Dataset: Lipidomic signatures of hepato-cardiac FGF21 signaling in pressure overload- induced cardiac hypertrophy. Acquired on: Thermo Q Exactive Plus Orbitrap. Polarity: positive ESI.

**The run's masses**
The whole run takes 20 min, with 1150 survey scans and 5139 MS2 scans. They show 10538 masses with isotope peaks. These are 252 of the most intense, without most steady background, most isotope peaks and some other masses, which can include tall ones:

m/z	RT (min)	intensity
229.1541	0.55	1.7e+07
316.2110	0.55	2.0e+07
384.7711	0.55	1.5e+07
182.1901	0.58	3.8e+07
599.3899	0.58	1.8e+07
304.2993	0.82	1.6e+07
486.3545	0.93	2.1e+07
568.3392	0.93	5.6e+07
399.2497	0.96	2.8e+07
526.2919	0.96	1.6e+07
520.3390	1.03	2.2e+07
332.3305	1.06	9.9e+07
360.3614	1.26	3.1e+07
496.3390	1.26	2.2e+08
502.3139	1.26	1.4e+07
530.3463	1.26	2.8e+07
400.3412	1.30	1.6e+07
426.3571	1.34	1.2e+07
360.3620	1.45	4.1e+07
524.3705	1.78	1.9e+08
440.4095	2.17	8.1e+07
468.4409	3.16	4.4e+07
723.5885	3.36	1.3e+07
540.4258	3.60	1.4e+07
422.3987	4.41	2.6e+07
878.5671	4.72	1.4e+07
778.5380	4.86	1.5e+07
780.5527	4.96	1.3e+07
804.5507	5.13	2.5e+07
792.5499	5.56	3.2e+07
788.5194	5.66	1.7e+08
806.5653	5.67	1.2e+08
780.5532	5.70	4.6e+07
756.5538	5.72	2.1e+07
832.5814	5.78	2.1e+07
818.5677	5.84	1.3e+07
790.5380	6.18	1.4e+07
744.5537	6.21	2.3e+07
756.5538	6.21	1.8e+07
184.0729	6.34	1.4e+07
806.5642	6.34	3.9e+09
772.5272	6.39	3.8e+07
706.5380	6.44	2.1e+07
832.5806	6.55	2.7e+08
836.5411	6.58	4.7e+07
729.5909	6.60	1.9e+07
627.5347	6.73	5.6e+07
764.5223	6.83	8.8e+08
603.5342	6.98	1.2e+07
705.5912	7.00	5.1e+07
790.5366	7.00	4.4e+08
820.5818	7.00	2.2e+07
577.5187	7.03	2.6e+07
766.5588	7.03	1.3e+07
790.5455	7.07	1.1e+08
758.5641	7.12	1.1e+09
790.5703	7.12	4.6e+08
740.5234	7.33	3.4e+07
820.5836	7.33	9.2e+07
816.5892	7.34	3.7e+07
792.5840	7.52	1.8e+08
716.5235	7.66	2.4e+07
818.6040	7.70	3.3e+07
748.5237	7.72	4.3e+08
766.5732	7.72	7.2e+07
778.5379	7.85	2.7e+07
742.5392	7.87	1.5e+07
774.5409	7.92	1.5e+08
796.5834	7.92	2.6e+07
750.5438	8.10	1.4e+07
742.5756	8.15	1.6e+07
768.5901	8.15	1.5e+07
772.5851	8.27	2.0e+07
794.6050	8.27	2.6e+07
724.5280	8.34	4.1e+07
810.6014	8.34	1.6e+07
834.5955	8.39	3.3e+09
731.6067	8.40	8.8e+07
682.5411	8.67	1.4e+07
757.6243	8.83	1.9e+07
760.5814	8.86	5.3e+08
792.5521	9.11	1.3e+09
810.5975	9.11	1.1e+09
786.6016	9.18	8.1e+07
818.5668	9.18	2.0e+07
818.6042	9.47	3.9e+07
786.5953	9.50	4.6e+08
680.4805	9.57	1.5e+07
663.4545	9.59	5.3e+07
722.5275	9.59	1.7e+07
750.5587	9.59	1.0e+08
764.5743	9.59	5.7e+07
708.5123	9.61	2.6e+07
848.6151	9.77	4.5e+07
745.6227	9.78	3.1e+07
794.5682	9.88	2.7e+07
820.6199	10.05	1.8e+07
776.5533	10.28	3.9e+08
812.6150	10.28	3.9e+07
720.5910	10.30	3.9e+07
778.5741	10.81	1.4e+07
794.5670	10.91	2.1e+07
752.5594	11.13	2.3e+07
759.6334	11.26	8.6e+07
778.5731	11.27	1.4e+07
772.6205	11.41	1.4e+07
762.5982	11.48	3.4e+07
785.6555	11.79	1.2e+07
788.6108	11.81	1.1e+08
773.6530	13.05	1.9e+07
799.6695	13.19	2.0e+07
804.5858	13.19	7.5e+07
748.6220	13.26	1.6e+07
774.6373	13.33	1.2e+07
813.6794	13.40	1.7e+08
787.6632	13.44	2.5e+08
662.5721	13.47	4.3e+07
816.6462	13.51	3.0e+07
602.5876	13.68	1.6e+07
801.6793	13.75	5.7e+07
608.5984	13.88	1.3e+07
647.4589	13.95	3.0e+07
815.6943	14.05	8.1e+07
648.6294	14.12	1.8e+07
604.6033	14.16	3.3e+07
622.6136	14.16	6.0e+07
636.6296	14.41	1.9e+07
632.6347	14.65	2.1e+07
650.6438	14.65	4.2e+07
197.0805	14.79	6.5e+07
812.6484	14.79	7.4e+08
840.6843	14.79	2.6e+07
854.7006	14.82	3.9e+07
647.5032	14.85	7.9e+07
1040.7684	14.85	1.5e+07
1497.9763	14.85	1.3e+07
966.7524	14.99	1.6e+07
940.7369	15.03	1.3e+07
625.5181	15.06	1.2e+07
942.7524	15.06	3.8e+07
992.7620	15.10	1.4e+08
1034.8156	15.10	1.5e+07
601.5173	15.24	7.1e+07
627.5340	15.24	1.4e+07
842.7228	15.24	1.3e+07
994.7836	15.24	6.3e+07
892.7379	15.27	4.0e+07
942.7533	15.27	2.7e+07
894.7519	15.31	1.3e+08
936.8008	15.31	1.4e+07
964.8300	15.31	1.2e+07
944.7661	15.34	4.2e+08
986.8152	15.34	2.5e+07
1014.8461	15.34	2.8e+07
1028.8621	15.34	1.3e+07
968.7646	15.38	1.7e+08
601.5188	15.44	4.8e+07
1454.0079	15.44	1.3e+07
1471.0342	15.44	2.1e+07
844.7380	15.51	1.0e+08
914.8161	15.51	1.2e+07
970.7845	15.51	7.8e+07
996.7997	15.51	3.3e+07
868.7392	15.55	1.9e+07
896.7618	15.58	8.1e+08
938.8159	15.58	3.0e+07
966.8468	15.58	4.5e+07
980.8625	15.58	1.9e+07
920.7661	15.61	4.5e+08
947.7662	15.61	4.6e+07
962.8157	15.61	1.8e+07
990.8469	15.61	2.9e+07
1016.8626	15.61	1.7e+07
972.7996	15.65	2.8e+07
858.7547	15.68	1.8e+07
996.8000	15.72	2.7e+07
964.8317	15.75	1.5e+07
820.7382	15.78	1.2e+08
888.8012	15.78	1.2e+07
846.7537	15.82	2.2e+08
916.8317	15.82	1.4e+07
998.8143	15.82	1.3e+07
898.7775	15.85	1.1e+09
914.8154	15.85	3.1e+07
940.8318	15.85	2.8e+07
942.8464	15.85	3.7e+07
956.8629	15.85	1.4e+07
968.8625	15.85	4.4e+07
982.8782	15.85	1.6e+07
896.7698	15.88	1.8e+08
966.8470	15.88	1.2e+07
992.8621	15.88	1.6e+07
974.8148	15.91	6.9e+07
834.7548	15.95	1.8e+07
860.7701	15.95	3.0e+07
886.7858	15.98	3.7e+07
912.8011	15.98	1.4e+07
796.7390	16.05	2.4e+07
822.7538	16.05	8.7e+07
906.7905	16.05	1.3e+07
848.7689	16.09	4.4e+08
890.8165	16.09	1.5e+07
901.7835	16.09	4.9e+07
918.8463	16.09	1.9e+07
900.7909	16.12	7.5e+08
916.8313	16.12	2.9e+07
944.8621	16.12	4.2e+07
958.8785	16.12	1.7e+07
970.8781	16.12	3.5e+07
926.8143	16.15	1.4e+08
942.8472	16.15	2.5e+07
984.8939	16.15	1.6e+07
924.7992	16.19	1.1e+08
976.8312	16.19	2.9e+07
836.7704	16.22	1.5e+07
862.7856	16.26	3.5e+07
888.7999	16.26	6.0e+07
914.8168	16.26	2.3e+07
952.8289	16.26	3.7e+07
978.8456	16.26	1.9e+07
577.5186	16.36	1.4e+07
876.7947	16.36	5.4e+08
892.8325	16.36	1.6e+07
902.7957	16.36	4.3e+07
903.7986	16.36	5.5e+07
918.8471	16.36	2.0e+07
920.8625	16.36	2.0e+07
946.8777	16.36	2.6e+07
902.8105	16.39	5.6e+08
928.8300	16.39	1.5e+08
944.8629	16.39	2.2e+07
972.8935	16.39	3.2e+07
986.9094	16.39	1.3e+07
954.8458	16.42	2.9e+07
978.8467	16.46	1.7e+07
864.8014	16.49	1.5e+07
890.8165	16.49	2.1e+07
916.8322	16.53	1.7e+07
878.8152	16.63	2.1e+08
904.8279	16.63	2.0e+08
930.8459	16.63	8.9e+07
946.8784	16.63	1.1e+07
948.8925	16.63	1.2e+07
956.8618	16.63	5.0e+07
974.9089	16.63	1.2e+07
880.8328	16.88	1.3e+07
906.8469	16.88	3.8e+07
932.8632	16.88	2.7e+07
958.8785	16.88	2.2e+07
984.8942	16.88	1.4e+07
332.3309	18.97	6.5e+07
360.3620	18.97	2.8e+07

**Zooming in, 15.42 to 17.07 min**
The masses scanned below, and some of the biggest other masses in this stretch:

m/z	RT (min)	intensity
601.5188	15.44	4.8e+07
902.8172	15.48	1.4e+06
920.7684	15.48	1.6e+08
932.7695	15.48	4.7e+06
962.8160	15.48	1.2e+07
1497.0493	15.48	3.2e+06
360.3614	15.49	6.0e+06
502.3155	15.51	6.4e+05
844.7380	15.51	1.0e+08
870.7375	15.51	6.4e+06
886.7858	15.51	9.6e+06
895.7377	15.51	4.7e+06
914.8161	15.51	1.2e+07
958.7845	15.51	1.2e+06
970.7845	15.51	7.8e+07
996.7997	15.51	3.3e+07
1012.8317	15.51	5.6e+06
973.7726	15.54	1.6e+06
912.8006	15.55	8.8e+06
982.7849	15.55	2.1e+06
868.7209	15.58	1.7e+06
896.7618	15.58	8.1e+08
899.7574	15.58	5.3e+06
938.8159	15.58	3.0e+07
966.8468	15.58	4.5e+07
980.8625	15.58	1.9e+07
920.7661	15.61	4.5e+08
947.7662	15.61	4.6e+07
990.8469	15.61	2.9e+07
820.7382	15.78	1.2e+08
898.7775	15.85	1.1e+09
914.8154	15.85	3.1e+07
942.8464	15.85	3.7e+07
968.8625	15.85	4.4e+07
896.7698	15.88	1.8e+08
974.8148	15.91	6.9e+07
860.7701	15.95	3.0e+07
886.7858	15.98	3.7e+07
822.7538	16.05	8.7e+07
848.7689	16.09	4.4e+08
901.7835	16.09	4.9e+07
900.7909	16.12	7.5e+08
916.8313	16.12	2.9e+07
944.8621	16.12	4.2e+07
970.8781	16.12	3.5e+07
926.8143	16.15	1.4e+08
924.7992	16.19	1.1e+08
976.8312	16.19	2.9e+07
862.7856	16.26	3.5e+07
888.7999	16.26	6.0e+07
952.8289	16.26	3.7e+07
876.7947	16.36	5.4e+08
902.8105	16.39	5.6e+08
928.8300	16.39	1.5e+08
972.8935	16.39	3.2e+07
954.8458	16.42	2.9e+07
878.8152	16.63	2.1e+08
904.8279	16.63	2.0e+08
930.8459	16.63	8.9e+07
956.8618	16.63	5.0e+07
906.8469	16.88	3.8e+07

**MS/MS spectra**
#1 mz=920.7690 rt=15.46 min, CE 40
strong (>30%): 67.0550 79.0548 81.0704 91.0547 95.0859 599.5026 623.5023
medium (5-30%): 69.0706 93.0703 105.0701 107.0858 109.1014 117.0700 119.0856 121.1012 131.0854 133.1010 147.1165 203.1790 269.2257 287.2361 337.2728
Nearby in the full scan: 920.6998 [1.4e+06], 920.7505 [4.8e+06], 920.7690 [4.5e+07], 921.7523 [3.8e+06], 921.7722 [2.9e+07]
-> Level 3: TG 56:8 | C59H98O6 | [M+NH4]+.
Annotated peaks: 623.5023 C41H67O4+; 599.5026 C39H67O4+; 337.2728 C21H37O3+; 269.2257 C20H29+; 203.1790 C15H23+; 147.1165 C11H15+; 133.1010 C10H13+; 131.0854 C10H11+; 121.1012 C9H13+; 119.0856 C9H11+; 117.0700 C9H9+; 109.1014 C8H13+; 107.0858 C8H11+; 105.0701 C8H9+; 95.0859 C7H11+; 93.0703 C7H9+; 91.0547 C7H7+; 81.0704 C6H9+; 79.0548 C6H7+; 69.0706 C5H9+; 67.0550 C5H7+

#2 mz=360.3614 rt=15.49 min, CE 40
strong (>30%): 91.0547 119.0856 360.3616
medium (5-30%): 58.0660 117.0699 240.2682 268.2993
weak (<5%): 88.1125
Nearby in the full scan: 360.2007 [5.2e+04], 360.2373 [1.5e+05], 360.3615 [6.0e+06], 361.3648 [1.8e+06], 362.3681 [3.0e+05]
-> The ion is C25H46N+. Class: Benzene and substituted derivatives.
Annotated peaks: 360.3616 C25H46N+ precursor; 268.2993 C18H38N+ (loss of C7H8); 240.2682 C16H34N+; 119.0856 C9H11+; 117.0699 C9H9+; 91.0547 C7H7+; 58.0660 C3H8N+

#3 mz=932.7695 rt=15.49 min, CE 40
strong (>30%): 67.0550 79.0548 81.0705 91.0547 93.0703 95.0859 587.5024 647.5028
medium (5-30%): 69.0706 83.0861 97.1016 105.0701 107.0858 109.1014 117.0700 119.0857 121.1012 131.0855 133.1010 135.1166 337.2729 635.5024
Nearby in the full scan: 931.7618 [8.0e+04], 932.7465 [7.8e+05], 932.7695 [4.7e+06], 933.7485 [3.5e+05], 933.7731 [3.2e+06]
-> triacylglycerol; TG 57:9; C60H98O6; [M+NH4]+.
Annotated peaks: 647.5028 C43H67O4+; 635.5024 C42H67O4+; 587.5024 C38H67O4+; 337.2729 C21H37O3+; 135.1166 C10H15+; 133.1010 C10H13+; 131.0855 C10H11+; 121.1012 C9H13+; 119.0857 C9H11+; 117.0700 C9H9+; 109.1014 C8H13+; 107.0858 C8H11+; 105.0701 C8H9+; 97.1016 C7H13+; 95.0859 C7H11+; 93.0703 C7H9+; 91.0547 C7H7+; 83.0861 C6H11+; 81.0705 C6H9+; 79.0548 C6H7+; 69.0706 C5H9+; 67.0550 C5H7+

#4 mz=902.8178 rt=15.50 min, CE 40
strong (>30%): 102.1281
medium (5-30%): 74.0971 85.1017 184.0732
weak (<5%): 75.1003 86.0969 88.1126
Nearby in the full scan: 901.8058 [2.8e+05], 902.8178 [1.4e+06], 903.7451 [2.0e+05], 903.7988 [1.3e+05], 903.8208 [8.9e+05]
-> The ion is C57H108NO6+. Class: Glycerolipids.
Annotated peaks: 85.1017 C6H13+

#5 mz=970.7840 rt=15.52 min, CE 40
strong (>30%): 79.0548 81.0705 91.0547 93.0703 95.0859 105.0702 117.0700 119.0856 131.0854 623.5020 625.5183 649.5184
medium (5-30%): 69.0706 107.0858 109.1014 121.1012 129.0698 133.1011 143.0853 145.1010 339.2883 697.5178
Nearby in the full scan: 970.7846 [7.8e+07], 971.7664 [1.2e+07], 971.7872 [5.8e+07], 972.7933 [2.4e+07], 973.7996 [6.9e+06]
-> Level 3: TG 60:11 | C63H100O6 | [M+NH4]+.
Annotated peaks: 697.5178 C47H69O4+; 649.5184 C43H69O4+; 625.5183 C41H69O4+; 623.5020 C41H67O4+; 145.1010 C11H13+; 143.0853 C11H11+; 133.1011 C10H13+; 131.0854 C10H11+; 129.0698 C10H9+; 121.1012 C9H13+; 119.0856 C9H11+; 117.0700 C9H9+; 109.1014 C8H13+; 107.0858 C8H11+; 105.0702 C8H9+; 95.0859 C7H11+; 93.0703 C7H9+; 91.0547 C7H7+; 81.0705 C6H9+; 79.0548 C6H7+; 69.0706 C5H9+

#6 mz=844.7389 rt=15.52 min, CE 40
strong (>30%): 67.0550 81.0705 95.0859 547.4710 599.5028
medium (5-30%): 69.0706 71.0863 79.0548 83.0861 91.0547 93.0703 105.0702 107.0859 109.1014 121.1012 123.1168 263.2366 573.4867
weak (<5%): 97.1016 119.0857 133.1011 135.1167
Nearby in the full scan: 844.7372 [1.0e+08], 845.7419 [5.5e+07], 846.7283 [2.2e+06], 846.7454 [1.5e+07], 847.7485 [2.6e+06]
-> [M+NH4]+ of TG 50:4, C53H94O6 (rule-based lipid annotation).
Annotated peaks: 599.5028 C39H67O4+; 573.4867 C37H65O4+; 547.4710 C35H63O4+; 263.2366 C18H31O+; 135.1167 C10H15+; 133.1011 C10H13+; 123.1168 C9H15+; 121.1012 C9H13+; 119.0857 C9H11+; 109.1014 C8H13+; 107.0859 C8H11+; 105.0702 C8H9+; 97.1016 C7H13+; 95.0859 C7H11+; 93.0703 C7H9+; 91.0547 C7H7+; 83.0861 C6H11+; 81.0705 C6H9+; 79.0548 C6H7+; 71.0863 C5H11+; 69.0706 C5H9+; 67.0550 C5H7+

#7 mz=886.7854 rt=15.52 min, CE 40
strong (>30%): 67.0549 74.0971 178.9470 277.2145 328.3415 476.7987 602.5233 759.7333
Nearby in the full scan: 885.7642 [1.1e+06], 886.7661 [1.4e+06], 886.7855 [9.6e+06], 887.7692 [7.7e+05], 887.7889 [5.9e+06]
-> Best ion formula, uncertain: C56H104NO6+.

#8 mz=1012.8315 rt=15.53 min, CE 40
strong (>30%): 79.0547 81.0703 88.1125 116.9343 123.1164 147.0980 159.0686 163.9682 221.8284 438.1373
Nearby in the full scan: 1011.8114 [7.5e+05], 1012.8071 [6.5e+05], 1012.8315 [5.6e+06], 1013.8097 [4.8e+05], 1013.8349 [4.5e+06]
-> Best ion formula, uncertain: C64H111NNaO6+. Another ion of the same compound would help confirm this.
Annotated peaks: 159.0686 C10H9NO+•; 123.1164 C9H15+; 88.1125 C5H14N+; 81.0703 C6H9+; 79.0547 C6H7+

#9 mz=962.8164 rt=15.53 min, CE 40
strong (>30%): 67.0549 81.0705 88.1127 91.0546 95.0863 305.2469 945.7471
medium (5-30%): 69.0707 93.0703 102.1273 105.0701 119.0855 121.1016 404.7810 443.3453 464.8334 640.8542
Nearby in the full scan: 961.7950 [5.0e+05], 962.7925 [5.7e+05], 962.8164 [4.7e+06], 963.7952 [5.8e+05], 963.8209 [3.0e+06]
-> Best ion formula, uncertain: C62H108NO6+.
Annotated peaks: 305.2469 C20H33O2+; 121.1016 C9H13+; 119.0855 C9H11+; 105.0701 C8H9+; 95.0863 C7H11+; 93.0703 C7H9+; 91.0546 C7H7+; 81.0705 C6H9+; 69.0707 C5H9+; 67.0549 C5H7+

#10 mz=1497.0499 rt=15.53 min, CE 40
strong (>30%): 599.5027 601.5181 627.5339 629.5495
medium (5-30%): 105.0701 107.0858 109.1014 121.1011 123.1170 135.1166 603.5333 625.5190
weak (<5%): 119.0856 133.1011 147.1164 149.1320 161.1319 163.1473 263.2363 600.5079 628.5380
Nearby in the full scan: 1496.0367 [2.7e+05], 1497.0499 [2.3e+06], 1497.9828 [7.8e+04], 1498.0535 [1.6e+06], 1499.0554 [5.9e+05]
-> The ion is C83H152NO17P2+. Much of the strong signal is not assigned to this ion.

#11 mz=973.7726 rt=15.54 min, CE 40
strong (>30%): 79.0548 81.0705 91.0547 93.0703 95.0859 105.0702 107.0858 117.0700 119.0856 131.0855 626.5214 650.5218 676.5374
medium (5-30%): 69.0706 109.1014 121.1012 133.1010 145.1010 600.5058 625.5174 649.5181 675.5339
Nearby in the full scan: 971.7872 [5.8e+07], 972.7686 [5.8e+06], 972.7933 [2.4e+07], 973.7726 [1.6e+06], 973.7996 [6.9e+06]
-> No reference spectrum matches. Formula: undetermined. Small ions: 145.1010 C11H13+, 133.1010 C10H13+, 131.0855 C10H11+, 121.1012 C9H13+, 119.0856 C9H11+, 117.0700 C9H9+, 109.1014 C8H13+, 107.0858 C8H11+, 105.0702 C8H9+, 95.0859 C7H11+, 93.0703 C7H9+, 91.0547 C7H7+, 81.0705 C6H9+, 79.0548 C6H7+, 69.0706 C5H9+. Possible markers: 91.0547 (benzyl or tropylium). The spectrum may be mixed.

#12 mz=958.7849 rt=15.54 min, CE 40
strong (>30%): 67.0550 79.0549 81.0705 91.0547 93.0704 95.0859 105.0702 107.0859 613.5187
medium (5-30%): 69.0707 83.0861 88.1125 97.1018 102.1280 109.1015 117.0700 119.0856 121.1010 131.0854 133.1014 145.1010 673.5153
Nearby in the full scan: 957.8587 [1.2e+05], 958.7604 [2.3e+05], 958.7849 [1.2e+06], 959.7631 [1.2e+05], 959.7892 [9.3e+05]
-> The ion is C60H105NNaO6+. Another ion of the same compound would help confirm this.
Annotated peaks: 673.5153 C43H70NaO4+; 145.1010 C11H13+; 133.1014 C10H13+; 131.0854 C10H11+; 121.1010 C9H13+; 119.0856 C9H11+; 117.0700 C9H9+; 109.1015 C8H13+; 107.0859 C8H11+; 105.0702 C8H9+; 102.1280 C6H16N+; 97.1018 C7H13+; 95.0859 C7H11+; 93.0704 C7H9+; 91.0547 C7H7+; 88.1125 C5H14N+; 83.0861 C6H11+; 81.0705 C6H9+; 79.0549 C6H7+; 69.0707 C5H9+; 67.0550 C5H7+

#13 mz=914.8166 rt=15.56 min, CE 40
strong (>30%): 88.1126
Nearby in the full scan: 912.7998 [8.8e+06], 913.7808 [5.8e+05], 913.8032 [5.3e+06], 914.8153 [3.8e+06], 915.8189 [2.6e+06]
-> Best ion formula, uncertain: C58H108NO6+.

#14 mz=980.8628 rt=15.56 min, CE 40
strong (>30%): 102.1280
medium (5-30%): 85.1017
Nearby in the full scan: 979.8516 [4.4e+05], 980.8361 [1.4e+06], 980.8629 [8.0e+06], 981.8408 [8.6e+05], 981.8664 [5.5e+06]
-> Best ion formula, uncertain: C63H114NO6+.
Annotated peaks: 85.1017 C6H13+

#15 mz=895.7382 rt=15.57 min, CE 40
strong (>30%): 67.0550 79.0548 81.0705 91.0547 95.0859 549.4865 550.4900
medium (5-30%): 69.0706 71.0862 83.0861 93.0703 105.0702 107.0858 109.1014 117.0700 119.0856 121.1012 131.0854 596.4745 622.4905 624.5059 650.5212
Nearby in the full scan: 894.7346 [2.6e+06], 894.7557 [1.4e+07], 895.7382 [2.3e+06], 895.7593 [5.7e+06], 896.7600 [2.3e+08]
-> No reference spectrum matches. Formula: undetermined. Small ions: 131.0854 C10H11+, 121.1012 C9H13+, 119.0856 C9H11+, 117.0700 C9H9+, 109.1014 C8H13+, 107.0858 C8H11+, 105.0702 C8H9+, 95.0859 C7H11+, 93.0703 C7H9+, 91.0547 C7H7+, 83.0861 C6H11+, 81.0705 C6H9+, 79.0548 C6H7+, 71.0862 C5H11+, 69.0706 C5H9+, 67.0550 C5H7+. Possible markers: 91.0547 (benzyl or tropylium). The spectrum may be mixed.

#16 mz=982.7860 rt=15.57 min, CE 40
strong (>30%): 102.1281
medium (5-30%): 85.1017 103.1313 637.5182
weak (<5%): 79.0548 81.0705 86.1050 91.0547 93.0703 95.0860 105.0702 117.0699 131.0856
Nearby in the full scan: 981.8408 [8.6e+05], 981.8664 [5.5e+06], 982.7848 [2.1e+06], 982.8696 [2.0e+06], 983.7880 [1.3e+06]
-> The ion is C64H104NO6+. Class: Glycerolipids.
Annotated peaks: 637.5182 C42H69O4+; 91.0547 C7H7+; 85.1017 C6H13+

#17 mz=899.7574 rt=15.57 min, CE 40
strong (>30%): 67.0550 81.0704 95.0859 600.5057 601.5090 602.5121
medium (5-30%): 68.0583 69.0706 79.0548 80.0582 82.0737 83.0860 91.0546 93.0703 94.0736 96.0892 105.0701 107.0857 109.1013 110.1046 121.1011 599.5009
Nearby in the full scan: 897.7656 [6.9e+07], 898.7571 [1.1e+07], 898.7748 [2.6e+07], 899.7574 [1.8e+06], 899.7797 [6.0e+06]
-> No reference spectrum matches. Formula: undetermined. Small ions: 121.1011 C9H13+, 109.1013 C8H13+, 107.0857 C8H11+, 105.0701 C8H9+, 95.0859 C7H11+, 93.0703 C7H9+, 91.0546 C7H7+, 83.0860 C6H11+, 81.0704 C6H9+, 79.0548 C6H7+, 69.0706 C5H9+, 67.0550 C5H7+. Possible markers: 91.0546 (benzyl or tropylium). The spectrum may be mixed.

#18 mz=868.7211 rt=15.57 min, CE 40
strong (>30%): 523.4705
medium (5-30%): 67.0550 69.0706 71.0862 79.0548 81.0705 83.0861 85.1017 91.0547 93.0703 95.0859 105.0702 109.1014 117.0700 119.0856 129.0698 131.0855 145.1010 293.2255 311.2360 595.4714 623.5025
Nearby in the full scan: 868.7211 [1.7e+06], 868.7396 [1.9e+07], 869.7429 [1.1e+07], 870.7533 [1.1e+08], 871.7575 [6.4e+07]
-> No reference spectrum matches. Formula: undetermined. Small ions: 145.1010 C11H13+, 131.0855 C10H11+, 129.0698 C10H9+, 119.0856 C9H11+, 117.0700 C9H9+, 109.1014 C8H13+, 105.0702 C8H9+, 95.0859 C7H11+, 93.0703 C7H9+, 91.0547 C7H7+, 85.1017 C6H13+, 83.0861 C6H11+, 81.0705 C6H9+, 79.0548 C6H7+, 71.0862 C5H11+, 69.0706 C5H9+, 67.0550 C5H7+. Possible markers: 91.0547 (benzyl or tropylium). The spectrum may be mixed.

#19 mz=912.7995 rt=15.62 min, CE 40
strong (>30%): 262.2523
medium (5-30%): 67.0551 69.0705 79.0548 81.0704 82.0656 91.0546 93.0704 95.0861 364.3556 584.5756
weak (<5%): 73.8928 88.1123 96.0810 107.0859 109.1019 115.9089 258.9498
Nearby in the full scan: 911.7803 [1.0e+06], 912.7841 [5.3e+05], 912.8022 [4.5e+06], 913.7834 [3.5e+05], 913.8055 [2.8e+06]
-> Best ion formula, uncertain: C58H106NO6+. A better scan would help confirm this.
Annotated peaks: 262.2523 C18H32N+; 107.0859 C8H11+; 95.0861 C7H11+; 93.0704 C7H9+; 91.0546 C7H7+; 81.0704 C6H9+; 79.0548 C6H7+; 69.0705 C5H9+; 67.0551 C5H7+

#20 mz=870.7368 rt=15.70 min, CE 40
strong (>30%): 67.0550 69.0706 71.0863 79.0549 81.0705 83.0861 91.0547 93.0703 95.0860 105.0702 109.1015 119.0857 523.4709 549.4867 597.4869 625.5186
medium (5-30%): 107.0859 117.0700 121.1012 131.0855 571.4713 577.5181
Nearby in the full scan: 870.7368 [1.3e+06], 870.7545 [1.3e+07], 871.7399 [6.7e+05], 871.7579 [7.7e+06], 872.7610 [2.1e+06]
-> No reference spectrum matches. Formula: undetermined. Small ions: 131.0855 C10H11+, 121.1012 C9H13+, 119.0857 C9H11+, 117.0700 C9H9+, 109.1015 C8H13+, 107.0859 C8H11+, 105.0702 C8H9+, 95.0860 C7H11+, 93.0703 C7H9+, 91.0547 C7H7+, 83.0861 C6H11+, 81.0705 C6H9+, 79.0549 C6H7+, 71.0863 C5H11+, 69.0706 C5H9+, 67.0550 C5H7+. Possible markers: 91.0547 (benzyl or tropylium). The spectrum may be mixed.

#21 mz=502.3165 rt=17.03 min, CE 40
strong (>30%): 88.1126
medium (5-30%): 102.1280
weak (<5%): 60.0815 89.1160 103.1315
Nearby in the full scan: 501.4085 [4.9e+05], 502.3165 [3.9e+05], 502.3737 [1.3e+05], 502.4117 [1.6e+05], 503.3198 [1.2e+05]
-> Best ion formula, uncertain: C29H44NO6+. The call may need more than this one scan. The spectrum may be mixed.

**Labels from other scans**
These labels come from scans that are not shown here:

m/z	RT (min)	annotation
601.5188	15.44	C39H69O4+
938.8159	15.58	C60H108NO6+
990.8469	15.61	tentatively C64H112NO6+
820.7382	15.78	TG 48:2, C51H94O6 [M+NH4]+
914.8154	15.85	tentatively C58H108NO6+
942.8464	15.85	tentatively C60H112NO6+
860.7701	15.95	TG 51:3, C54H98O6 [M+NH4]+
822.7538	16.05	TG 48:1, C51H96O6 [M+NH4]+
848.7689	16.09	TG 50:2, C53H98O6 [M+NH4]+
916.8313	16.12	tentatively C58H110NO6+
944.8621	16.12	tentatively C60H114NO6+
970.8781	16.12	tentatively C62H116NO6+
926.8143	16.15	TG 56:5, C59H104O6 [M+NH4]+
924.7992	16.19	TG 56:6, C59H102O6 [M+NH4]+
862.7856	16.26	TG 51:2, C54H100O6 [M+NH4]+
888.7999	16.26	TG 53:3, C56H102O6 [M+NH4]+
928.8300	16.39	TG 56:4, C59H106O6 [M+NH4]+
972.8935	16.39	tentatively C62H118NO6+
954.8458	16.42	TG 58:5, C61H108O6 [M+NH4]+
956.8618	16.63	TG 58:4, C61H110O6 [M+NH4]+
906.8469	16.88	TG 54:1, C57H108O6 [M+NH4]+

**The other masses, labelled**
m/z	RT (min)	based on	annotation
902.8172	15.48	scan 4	C57H108NO6+
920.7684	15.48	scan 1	TG 56:8, C59H98O6 [M+NH4]+
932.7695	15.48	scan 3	TG 57:9, C60H98O6 [M+NH4]+
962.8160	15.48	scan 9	tentatively C62H108NO6+
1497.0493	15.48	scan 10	probably C83H152NO17P2+ (the spectrum may be mixed)
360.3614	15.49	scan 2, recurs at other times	C25H46N+ (perhaps background, or a peak's tail)
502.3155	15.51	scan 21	tentatively C29H44NO6+ (the spectrum may be mixed)
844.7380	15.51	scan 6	TG 50:4, C53H94O6 [M+NH4]+
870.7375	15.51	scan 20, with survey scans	probably an isotope peak of 868.7392
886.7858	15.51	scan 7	tentatively C56H104NO6+
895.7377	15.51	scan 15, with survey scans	probably an isotope peak of 894.7344
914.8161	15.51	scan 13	tentatively C58H108NO6+
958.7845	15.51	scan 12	probably C60H105NNaO6+
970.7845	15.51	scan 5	TG 60:11, C63H100O6 [M+NH4]+
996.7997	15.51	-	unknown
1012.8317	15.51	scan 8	tentatively C64H111NNaO6+
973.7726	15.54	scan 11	unknown
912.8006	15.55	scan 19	tentatively C58H106NO6+
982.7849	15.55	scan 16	C64H104NO6+
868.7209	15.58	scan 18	unknown
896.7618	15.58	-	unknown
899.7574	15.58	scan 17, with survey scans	probably an isotope peak of 896.7618
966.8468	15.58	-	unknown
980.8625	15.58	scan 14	tentatively C63H114NO6+
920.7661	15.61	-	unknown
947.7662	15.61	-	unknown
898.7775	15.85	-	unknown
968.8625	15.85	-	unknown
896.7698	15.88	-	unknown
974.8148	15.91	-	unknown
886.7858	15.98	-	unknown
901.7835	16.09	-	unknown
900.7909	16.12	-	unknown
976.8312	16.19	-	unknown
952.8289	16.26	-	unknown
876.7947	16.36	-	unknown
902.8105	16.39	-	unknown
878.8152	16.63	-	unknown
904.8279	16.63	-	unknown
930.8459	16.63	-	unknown